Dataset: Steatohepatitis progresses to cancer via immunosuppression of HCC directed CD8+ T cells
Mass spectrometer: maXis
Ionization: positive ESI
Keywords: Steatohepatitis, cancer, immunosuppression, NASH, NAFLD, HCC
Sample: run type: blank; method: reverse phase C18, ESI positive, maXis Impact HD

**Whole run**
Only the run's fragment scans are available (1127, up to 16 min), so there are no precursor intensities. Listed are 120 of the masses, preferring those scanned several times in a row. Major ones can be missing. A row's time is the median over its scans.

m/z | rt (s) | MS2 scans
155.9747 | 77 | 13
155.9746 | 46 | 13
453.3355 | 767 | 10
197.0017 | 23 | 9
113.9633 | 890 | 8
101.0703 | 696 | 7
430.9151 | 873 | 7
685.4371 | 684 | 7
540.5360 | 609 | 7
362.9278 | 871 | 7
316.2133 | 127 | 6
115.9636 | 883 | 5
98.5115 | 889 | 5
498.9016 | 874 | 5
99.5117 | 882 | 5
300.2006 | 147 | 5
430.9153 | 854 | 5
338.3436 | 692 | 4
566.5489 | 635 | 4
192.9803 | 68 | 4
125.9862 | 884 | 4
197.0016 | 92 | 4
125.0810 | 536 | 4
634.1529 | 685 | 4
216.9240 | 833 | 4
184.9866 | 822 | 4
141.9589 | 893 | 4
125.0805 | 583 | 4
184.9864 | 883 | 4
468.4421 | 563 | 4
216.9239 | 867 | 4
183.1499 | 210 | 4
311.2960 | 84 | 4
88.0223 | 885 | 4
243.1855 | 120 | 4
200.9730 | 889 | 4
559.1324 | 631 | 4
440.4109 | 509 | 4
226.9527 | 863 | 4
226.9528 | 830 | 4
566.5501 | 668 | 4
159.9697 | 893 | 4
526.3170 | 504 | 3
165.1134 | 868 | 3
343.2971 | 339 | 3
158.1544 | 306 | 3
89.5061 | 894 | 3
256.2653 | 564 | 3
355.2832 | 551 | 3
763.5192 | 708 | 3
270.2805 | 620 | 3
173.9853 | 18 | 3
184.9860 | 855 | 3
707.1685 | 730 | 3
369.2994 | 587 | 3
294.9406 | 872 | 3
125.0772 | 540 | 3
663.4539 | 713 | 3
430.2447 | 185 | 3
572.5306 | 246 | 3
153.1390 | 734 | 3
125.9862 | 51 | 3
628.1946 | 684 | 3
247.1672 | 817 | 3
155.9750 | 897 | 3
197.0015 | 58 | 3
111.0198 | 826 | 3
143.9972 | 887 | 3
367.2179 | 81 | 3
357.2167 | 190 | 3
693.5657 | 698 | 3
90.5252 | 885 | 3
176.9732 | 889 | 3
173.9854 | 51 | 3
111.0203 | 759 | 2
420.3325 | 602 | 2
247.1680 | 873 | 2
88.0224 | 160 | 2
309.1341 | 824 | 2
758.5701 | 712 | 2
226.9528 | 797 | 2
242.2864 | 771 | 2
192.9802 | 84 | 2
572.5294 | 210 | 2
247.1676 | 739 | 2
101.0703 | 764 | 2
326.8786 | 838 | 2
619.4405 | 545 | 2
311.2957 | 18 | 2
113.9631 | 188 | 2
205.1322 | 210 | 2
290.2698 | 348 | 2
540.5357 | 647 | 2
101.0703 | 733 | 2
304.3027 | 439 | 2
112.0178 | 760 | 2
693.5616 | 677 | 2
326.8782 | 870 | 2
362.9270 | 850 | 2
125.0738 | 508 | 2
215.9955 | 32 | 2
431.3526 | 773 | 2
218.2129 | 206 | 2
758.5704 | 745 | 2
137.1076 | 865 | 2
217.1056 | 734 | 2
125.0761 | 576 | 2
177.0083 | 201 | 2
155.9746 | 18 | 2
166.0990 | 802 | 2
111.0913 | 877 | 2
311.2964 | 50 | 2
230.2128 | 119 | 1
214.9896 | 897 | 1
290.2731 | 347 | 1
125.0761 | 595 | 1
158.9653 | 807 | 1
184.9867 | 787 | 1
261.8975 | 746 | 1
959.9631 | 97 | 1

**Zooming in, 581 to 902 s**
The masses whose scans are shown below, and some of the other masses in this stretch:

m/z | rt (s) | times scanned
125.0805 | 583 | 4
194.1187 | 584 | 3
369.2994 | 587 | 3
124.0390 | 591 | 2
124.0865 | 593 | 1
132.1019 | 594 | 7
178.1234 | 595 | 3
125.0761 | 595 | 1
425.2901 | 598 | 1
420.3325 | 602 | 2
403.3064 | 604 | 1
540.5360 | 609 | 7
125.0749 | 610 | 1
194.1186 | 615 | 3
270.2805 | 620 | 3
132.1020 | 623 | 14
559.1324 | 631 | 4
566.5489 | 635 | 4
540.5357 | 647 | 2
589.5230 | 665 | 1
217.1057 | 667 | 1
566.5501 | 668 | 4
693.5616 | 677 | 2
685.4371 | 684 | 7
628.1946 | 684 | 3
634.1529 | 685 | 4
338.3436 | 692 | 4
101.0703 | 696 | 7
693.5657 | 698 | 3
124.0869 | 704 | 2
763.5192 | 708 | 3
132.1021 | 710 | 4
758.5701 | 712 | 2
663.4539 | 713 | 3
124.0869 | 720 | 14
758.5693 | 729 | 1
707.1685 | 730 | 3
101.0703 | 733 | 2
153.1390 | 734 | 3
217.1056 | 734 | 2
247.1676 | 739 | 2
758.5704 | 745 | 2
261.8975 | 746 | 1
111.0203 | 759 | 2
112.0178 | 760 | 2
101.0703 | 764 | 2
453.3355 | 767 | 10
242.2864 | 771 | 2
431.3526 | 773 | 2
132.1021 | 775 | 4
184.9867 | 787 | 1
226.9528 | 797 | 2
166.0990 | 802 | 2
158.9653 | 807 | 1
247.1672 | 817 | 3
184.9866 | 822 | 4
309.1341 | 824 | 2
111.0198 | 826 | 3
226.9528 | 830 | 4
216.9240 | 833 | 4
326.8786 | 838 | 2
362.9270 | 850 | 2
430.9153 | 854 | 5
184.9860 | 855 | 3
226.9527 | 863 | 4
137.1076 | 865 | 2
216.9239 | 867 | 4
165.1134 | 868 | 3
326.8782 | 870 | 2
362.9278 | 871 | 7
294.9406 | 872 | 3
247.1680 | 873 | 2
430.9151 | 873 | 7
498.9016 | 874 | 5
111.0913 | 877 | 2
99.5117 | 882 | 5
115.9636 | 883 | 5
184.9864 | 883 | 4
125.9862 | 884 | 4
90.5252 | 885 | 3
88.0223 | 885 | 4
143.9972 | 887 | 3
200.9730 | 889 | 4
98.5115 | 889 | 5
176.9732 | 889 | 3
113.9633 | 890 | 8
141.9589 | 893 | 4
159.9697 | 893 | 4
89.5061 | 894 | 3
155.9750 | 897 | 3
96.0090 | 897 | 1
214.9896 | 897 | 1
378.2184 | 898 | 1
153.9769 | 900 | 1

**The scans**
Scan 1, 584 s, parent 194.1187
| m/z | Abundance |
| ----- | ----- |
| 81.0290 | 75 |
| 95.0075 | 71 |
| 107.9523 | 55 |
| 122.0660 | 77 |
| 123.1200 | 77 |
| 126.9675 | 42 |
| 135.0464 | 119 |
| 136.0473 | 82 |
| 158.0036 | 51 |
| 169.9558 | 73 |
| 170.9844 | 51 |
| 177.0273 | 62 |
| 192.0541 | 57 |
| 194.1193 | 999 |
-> Ion formula probably C11H16NO2+. This scan alone may not settle the call.

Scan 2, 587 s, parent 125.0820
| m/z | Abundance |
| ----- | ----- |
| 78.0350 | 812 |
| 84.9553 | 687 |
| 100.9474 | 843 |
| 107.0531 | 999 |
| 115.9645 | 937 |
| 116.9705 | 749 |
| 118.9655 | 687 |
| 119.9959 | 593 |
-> Ion formula probably C5H9N4+. This scan alone may not settle the call.

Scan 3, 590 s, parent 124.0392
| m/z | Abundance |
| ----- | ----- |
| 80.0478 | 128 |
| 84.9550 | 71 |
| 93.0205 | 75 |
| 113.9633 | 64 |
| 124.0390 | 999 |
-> Likely formula C6H5NO2 ([M+H]+, ion C6H6NO2+).
Peak formulas, by exact mass: m/z 124.0390 C6H6NO2+ (precursor) | m/z 80.0478 C5H6N+ loss of CO2
Structure candidates, most likely first: 31% nicotinic acid, O=C(O)c1cccnc1 as [M+H]+ | 11% Isonicotinic acid, O=C(O)c1ccncc1 as [M+H]+ | 5% pyridin-1-ium-1-carboxylic acid, O=C(O)[n+]1ccccc1 as [M]+ | 53% other

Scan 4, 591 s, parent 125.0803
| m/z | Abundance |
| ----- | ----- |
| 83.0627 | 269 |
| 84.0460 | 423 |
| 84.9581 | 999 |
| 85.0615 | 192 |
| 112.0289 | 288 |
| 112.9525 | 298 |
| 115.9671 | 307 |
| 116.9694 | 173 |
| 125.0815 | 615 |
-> Reads as inorganic or metal-containing ion. This scan alone may not settle the call.

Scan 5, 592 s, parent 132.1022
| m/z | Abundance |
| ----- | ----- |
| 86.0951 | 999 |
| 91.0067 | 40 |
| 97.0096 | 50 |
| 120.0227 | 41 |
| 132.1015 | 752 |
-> Likely formula C6H13NO2 ([M+H]+, ion C6H14NO2+). Class: Carboxylic acids and derivatives. This scan alone may not settle the call.
Peak formulas, by exact mass: m/z 132.1015 C6H14NO2+ (precursor) | m/z 86.0951 C5H12N+ loss of CH2O2
Structure candidates for C6H13NO2 [M+H]+, most likely first: 23% Leucine, CC(C)CC(N)C(=O)O | 77% other

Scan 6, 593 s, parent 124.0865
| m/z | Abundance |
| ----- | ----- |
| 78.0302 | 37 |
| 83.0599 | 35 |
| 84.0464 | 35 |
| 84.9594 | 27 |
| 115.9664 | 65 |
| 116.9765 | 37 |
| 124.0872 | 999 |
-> Ion formula probably C6H10N3+. This scan alone may not settle the call.

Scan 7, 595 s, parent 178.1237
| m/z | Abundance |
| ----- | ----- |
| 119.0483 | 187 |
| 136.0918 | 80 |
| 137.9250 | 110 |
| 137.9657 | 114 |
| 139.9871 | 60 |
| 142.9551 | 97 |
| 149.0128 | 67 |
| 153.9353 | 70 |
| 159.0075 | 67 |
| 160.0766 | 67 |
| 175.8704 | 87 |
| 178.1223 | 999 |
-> Ion formula probably C11H16NO+. This scan alone may not settle the call.

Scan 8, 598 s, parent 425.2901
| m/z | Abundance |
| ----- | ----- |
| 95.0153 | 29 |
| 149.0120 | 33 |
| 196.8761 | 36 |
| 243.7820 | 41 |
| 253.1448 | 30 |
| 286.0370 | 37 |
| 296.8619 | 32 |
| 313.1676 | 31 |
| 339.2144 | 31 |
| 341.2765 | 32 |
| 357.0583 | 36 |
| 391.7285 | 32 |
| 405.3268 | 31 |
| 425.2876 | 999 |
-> Ion formula probably C24H41O6+. This scan alone may not settle the call.

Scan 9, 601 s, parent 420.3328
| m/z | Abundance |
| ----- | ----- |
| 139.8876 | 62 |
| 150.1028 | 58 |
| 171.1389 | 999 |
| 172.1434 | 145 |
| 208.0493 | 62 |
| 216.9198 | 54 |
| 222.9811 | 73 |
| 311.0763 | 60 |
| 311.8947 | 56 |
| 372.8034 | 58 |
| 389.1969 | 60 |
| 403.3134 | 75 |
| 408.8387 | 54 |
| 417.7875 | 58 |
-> Tentatively Triethylene glycol bis(2-ethylhexanoate), CCCCC(CC)C(=O)OCCOCCOCCOC(=O)C(CC)CCCC or a related isomer (C22H42O6, [M+NH4]+).
Peak formulas, by exact mass: m/z 171.1389 C10H19O2+
Structure candidates for C22H42O6 [M+NH4]+, most likely first: 43% Triethylene glycol bis(2-ethylhexanoate), CCCCC(CC)C(=O)OCCOCCOCCOC(=O)C(CC)CCCC | 3% 2-[2-(2-octanoyloxyethoxy)ethoxy]ethyl octanoate, CCCCCCCC(=O)OCCOCCOCCOC(=O)CCCCCCC | 54% other

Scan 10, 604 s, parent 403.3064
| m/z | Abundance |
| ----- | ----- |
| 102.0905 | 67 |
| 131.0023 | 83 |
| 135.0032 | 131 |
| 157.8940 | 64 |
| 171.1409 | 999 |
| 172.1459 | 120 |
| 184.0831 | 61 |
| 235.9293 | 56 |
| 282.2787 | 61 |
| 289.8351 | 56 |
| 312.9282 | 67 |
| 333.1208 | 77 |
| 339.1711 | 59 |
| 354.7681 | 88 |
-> Appears at about the same time as scan 9, and the two masses fit one molecule, C22H42O6, as [M+NH4]+ there and [M+H]+ here. That would make the ion C22H43O6+.

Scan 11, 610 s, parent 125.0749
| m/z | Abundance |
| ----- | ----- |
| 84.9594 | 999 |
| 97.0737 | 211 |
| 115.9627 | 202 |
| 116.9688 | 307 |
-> Reads as inorganic or metal-containing ion. This scan alone may not settle the call.

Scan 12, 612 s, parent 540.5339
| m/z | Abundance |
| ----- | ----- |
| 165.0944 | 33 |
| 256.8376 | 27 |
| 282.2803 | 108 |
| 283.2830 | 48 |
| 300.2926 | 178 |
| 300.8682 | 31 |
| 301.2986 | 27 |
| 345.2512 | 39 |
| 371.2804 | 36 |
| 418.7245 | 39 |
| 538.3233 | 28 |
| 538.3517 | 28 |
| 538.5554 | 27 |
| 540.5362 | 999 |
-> Ion formula probably C34H70NO3+.

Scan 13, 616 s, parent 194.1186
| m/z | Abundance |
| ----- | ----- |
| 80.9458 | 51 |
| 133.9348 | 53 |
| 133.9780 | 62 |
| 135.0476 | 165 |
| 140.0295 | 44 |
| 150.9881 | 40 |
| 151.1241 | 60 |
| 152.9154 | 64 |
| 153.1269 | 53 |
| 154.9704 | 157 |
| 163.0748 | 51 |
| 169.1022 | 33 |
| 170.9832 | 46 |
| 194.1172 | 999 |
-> The ion is C11H16NO2+. This scan alone may not settle the call.

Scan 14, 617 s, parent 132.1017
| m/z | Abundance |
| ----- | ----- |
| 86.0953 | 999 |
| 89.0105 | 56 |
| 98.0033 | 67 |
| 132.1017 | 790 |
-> Tentatively Leucine, CC(C)CC(N)C(=O)O or a related isomer (C6H13NO2, [M+H]+). Class: Carboxylic acids and derivatives.
Peak formulas, by exact mass: m/z 132.1017 C6H14NO2+ (precursor) | m/z 86.0953 C5H12N+ loss of CH2O2

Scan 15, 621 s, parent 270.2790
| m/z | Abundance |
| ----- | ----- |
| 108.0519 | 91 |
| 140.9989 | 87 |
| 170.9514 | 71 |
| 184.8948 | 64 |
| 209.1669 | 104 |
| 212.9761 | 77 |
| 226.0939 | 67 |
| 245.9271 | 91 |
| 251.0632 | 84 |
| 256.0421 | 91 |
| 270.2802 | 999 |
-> Ion formula probably C17H36NO+. This scan alone may not settle the call.

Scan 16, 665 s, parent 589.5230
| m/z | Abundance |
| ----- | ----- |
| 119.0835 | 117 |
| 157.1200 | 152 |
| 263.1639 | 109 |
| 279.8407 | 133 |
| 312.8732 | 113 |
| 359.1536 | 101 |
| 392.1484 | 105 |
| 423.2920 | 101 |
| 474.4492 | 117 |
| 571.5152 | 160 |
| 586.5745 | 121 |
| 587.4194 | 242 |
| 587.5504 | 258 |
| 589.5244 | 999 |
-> Precursor loses H2O to 571.5152. Formula: undetermined. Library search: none.

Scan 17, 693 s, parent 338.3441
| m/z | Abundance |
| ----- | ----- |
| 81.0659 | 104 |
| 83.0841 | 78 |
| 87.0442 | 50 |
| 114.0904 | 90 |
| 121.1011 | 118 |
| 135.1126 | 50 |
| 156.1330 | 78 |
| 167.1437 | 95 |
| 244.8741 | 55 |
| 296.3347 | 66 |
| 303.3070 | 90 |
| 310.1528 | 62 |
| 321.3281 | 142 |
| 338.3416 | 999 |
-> The ion is C22H44NO+. This scan alone may not settle the call.

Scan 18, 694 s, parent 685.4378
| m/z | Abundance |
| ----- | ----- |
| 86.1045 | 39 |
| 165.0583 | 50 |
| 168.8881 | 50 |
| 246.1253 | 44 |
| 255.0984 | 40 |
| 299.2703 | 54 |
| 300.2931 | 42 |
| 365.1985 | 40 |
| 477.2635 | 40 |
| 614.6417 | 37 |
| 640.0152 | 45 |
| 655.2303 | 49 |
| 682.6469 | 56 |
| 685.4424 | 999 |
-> Ion formula probably C42H63NaO4P+. Another ion of the same compound would help confirm this.

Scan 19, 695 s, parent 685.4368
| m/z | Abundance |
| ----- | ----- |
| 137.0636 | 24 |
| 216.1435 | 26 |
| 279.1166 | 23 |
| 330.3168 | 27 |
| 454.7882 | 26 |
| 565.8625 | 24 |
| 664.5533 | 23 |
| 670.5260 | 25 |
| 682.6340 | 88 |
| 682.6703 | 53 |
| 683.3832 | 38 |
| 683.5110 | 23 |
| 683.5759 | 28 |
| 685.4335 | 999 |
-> The ion is C42H63NaO4P+. Another ion of the same compound would help confirm this.

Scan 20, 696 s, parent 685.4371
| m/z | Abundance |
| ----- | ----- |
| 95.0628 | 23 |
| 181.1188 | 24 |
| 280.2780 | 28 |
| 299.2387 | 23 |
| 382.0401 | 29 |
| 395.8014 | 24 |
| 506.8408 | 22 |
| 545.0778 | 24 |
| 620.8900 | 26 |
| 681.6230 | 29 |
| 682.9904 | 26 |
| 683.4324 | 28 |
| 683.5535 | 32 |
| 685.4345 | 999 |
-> The ion is C42H63NaO4P+. Another ion of the same compound would help confirm this.

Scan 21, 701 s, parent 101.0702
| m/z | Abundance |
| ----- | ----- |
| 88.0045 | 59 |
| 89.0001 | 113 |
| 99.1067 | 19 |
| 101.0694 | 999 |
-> Ion formula probably C4H9N2O+. This scan alone may not settle the call.

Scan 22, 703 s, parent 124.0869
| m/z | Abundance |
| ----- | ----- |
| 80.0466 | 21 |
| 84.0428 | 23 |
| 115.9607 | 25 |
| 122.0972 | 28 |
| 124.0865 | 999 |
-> The ion is C6H10N3+. This scan alone may not settle the call.

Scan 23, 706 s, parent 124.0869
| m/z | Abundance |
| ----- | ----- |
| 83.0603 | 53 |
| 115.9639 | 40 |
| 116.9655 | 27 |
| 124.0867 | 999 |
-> The ion is C6H10N3+. This scan alone may not settle the call.

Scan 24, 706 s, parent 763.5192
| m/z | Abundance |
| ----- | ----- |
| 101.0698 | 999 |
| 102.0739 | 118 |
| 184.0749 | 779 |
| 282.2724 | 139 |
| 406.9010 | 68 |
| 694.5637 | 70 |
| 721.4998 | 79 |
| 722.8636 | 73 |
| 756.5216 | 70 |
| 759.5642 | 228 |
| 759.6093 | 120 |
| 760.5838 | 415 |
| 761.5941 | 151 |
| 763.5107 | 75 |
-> Tentatively the lipid PS 33:2 (C39H72NO10P, [M+NH4]+). This scan alone may not settle the call.
Peak formulas, by exact mass: m/z 721.4998 C38H74O10P+ loss of CH2N2 | m/z 101.0698 C4H9N2O+

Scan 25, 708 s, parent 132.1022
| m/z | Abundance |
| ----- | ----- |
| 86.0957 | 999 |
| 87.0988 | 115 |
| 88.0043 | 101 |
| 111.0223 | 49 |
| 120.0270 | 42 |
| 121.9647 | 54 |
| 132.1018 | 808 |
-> Tentatively Leucine, CC(C)CC(N)C(=O)O or a related isomer (C6H13NO2, [M+H]+). Class: Carboxylic acids and derivatives. This scan alone may not settle the call.
Peak formulas, by exact mass: m/z 132.1018 C6H14NO2+ (precursor) | m/z 86.0957 C5H12N+ loss of CH2O2

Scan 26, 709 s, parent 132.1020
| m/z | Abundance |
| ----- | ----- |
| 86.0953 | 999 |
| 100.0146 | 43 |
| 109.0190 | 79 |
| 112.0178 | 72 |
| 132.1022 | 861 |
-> Tentatively Leucine, CC(C)CC(N)C(=O)O or a related isomer (C6H13NO2, [M+H]+). Class: Carboxylic acids and derivatives.
Peak formulas, by exact mass: m/z 132.1022 C6H14NO2+ (precursor) | m/z 86.0953 C5H12N+ loss of CH2O2

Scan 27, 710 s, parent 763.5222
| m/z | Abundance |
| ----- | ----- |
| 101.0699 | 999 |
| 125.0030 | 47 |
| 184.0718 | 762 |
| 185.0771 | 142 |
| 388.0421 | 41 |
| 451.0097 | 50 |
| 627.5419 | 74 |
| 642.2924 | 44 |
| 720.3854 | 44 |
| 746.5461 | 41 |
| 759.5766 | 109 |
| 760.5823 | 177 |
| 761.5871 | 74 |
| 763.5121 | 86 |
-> Tentatively the lipid PS 33:2 (C39H72NO10P, [M+NH4]+). This scan alone may not settle the call.
Peak formulas, by exact mass: m/z 184.0718 C5H15NO4P+ | m/z 101.0699 C4H9N2O+

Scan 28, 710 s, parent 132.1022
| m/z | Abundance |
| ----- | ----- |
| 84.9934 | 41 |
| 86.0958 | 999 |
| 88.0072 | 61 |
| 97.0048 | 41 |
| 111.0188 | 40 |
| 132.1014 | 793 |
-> Tentatively Leucine, CC(C)CC(N)C(=O)O or a related isomer (C6H13NO2, [M+H]+). Class: Carboxylic acids and derivatives. This scan alone may not settle the call.
Peak formulas, by exact mass: m/z 132.1014 C6H14NO2+ (precursor) | m/z 86.0958 C5H12N+ loss of CH2O2

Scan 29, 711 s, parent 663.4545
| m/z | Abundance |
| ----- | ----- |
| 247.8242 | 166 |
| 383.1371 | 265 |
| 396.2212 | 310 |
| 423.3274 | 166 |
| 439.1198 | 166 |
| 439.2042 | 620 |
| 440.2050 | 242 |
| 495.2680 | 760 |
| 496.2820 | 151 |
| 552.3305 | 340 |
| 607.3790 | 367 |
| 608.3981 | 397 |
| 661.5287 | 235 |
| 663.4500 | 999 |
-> Ion formula probably C42H64O4P+.

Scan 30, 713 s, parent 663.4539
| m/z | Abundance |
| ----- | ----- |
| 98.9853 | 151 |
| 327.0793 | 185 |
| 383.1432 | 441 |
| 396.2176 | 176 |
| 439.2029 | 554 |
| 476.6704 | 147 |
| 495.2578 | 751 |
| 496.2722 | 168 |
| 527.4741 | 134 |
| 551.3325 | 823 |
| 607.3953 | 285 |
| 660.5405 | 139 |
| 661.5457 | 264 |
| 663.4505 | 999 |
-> The ion is C42H64O4P+.

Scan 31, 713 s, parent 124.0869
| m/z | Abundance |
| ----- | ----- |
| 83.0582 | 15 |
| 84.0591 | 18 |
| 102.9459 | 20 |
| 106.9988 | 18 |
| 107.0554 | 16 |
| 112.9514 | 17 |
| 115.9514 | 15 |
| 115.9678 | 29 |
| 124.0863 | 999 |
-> Ion formula probably C6H10N3+.

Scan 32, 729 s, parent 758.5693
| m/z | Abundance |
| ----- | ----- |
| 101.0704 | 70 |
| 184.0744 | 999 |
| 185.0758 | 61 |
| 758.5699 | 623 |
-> Level 3: PC 34:2 | C42H80NO8P | [M+H]+.

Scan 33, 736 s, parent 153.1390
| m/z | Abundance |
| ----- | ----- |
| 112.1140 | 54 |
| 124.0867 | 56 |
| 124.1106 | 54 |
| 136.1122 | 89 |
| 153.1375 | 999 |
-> The ion is C9H17N2+.
Peak formulas, by exact mass: m/z 153.1375 C9H17N2+ (precursor) | m/z 136.1122 C9H14N+ loss of NH3 | m/z 124.1106 C8H14N+ loss of CH3N

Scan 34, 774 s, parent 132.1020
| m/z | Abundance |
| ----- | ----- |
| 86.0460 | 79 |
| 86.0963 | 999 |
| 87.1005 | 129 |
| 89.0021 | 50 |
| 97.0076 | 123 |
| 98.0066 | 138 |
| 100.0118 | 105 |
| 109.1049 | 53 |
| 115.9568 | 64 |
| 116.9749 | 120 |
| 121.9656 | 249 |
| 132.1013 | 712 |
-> Likely formula C6H13NO2 ([M+H]+, ion C6H14NO2+). Class: Carboxylic acids and derivatives.
Peak formulas, by exact mass: m/z 132.1013 C6H14NO2+ (precursor) | m/z 86.0963 C5H12N+ loss of CH2O2
Structure candidates for C6H13NO2 [M+H]+, most likely first: 26% Leucine, CC(C)CC(N)C(=O)O | 4% Isoleucine, CCC(C)C(N)C(=O)O | 70% other

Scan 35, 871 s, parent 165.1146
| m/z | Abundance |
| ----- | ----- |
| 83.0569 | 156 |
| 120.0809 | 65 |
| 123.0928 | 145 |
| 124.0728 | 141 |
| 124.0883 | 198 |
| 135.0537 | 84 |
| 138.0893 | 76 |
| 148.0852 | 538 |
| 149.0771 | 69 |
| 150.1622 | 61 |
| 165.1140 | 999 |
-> The ion is C8H13N4+.
Peak formulas, by exact mass: m/z 165.1140 C8H13N4+ (precursor) | m/z 148.0852 C8H10N3+ loss of NH3 | m/z 124.0883 C6H10N3+ loss of C2H3N | m/z 123.0928 C7H11N2+ loss of CH2N2

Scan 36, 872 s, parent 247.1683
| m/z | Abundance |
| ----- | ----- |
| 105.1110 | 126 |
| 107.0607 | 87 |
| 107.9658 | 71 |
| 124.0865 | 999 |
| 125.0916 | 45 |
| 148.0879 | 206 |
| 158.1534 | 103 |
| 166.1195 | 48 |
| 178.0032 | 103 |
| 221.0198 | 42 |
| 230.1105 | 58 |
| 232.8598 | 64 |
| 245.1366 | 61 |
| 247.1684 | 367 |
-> The ion is C12H19N6+.
Peak formulas, by exact mass: m/z 247.1684 C12H19N6+ (precursor) | m/z 148.0879 C8H10N3+ loss of C4H9N3 | m/z 124.0865 C6H10N3+ loss of C6H9N3 | m/z 107.0607 C6H7N2+ loss of C6H12N4

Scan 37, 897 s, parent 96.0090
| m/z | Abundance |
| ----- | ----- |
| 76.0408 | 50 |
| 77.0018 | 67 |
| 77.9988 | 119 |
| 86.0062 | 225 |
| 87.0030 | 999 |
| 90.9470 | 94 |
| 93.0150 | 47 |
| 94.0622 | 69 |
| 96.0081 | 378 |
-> Precursor loses H2O to 77.9988. Formula: undetermined. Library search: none.

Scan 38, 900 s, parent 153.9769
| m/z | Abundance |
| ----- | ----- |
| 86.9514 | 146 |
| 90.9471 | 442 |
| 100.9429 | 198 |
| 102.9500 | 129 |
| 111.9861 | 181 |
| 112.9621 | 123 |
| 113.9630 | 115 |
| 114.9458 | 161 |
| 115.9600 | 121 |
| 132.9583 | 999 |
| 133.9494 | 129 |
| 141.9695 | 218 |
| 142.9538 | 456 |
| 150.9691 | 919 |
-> Formula: undetermined. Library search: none.

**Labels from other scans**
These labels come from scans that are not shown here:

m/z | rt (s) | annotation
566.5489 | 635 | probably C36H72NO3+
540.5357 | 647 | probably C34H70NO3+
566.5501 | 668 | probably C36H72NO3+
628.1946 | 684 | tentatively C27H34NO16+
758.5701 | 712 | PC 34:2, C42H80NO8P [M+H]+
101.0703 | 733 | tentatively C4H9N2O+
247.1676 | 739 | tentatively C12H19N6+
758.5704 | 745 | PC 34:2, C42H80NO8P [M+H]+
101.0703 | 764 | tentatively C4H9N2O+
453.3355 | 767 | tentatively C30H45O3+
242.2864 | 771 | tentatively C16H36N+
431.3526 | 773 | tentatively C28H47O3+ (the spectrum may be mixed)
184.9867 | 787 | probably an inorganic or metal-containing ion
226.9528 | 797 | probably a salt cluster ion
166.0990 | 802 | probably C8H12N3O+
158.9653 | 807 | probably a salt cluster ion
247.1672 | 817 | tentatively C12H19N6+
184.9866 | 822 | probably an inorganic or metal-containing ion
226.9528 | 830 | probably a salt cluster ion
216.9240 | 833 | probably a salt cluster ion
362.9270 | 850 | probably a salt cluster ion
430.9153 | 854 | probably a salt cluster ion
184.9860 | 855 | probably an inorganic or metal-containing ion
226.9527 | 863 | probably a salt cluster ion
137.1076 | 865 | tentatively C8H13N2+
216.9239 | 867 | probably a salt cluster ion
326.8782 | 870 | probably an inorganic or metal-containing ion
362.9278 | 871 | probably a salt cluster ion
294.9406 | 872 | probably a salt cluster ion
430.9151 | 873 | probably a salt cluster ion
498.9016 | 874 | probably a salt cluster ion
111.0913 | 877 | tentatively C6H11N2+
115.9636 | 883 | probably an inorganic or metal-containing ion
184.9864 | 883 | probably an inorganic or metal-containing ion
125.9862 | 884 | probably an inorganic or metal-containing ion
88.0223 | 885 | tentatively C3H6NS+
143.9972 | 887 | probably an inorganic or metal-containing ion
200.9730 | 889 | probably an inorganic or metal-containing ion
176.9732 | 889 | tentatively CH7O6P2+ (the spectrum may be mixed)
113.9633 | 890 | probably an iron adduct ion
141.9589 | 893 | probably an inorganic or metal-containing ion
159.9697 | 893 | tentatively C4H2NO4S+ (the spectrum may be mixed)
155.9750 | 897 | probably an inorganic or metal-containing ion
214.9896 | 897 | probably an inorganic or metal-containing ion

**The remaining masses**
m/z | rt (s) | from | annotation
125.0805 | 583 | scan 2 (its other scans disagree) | tentatively C5H9N4+
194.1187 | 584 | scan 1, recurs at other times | tentatively C11H16NO2+ (perhaps background, or a peak's tail)
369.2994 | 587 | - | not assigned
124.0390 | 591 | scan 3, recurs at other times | probably C6H5NO2 [M+H]+ (perhaps background, or a peak's tail)
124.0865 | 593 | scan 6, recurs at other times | tentatively C6H10N3+ (perhaps background, or a peak's tail)
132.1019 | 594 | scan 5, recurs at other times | probably C6H13NO2 [M+H]+ (perhaps background, or a peak's tail)
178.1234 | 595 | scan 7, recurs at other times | tentatively C11H16NO+ (perhaps background, or a peak's tail)
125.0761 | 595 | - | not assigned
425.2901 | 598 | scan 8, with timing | tentatively C24H41O6+, though it may just be [M+Na]+ of the molecule that gives 420.3325 (tentatively Triethylene glycol bis(2-ethylhexanoate) or an isomer), usually a lab contaminant
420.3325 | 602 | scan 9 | tentatively Triethylene glycol bis(2-ethylhexanoate) or an isomer, C22H42O6 [M+NH4]+, usually a lab contaminant
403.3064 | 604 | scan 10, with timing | probably [M+H]+ of the molecule that gives 420.3325 (tentatively Triethylene glycol bis(2-ethylhexanoate) or an isomer), usually a lab contaminant
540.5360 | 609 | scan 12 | tentatively C34H70NO3+
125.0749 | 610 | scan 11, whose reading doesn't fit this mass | not assigned
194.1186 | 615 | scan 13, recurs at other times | probably C11H16NO2+ (perhaps background, or a peak's tail)
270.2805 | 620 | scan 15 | tentatively C17H36NO+
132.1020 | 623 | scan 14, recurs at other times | tentatively Leucine or an isomer, C6H13NO2 [M+H]+ (perhaps background, or a peak's tail)
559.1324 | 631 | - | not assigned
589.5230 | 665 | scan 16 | not assigned
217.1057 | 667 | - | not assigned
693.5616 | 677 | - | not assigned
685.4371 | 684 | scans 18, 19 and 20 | tentatively C42H63NaO4P+
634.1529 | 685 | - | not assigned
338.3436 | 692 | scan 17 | probably C22H44NO+
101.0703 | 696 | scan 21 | tentatively C4H9N2O+
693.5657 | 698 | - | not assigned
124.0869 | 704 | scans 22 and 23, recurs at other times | probably C6H10N3+ (perhaps background, or a peak's tail)
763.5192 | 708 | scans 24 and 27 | tentatively PS 33:2, C39H72NO10P [M+NH4]+
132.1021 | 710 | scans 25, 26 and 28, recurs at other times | tentatively Leucine or an isomer, C6H13NO2 [M+H]+ (perhaps background, or a peak's tail)
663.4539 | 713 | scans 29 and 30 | tentatively C42H64O4P+
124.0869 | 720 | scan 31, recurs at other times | tentatively C6H10N3+ (perhaps background, or a peak's tail)
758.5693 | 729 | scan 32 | PC 34:2, C42H80NO8P [M+H]+
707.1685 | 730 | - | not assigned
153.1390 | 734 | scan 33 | C9H17N2+
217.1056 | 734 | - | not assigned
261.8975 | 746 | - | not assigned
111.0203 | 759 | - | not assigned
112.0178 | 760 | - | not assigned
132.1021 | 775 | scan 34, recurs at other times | probably C6H13NO2 [M+H]+ (perhaps background, or a peak's tail)
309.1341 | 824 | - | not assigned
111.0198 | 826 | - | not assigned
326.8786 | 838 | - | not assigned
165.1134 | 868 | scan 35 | C8H13N4+
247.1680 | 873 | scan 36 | C12H19N6+
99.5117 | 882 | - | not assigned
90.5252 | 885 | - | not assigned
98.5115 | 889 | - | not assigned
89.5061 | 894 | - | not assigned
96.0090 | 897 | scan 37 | not assigned
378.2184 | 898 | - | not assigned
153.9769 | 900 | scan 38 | not assigned

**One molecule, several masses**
- At 602 s, 2 masses probably come from one molecule, tentatively Triethylene glycol bis(2-ethylhexanoate) or an isomer (C22H42O6), usually a lab contaminant: 420.3325 [M+NH4]+ and 403.3064 [M+H]+.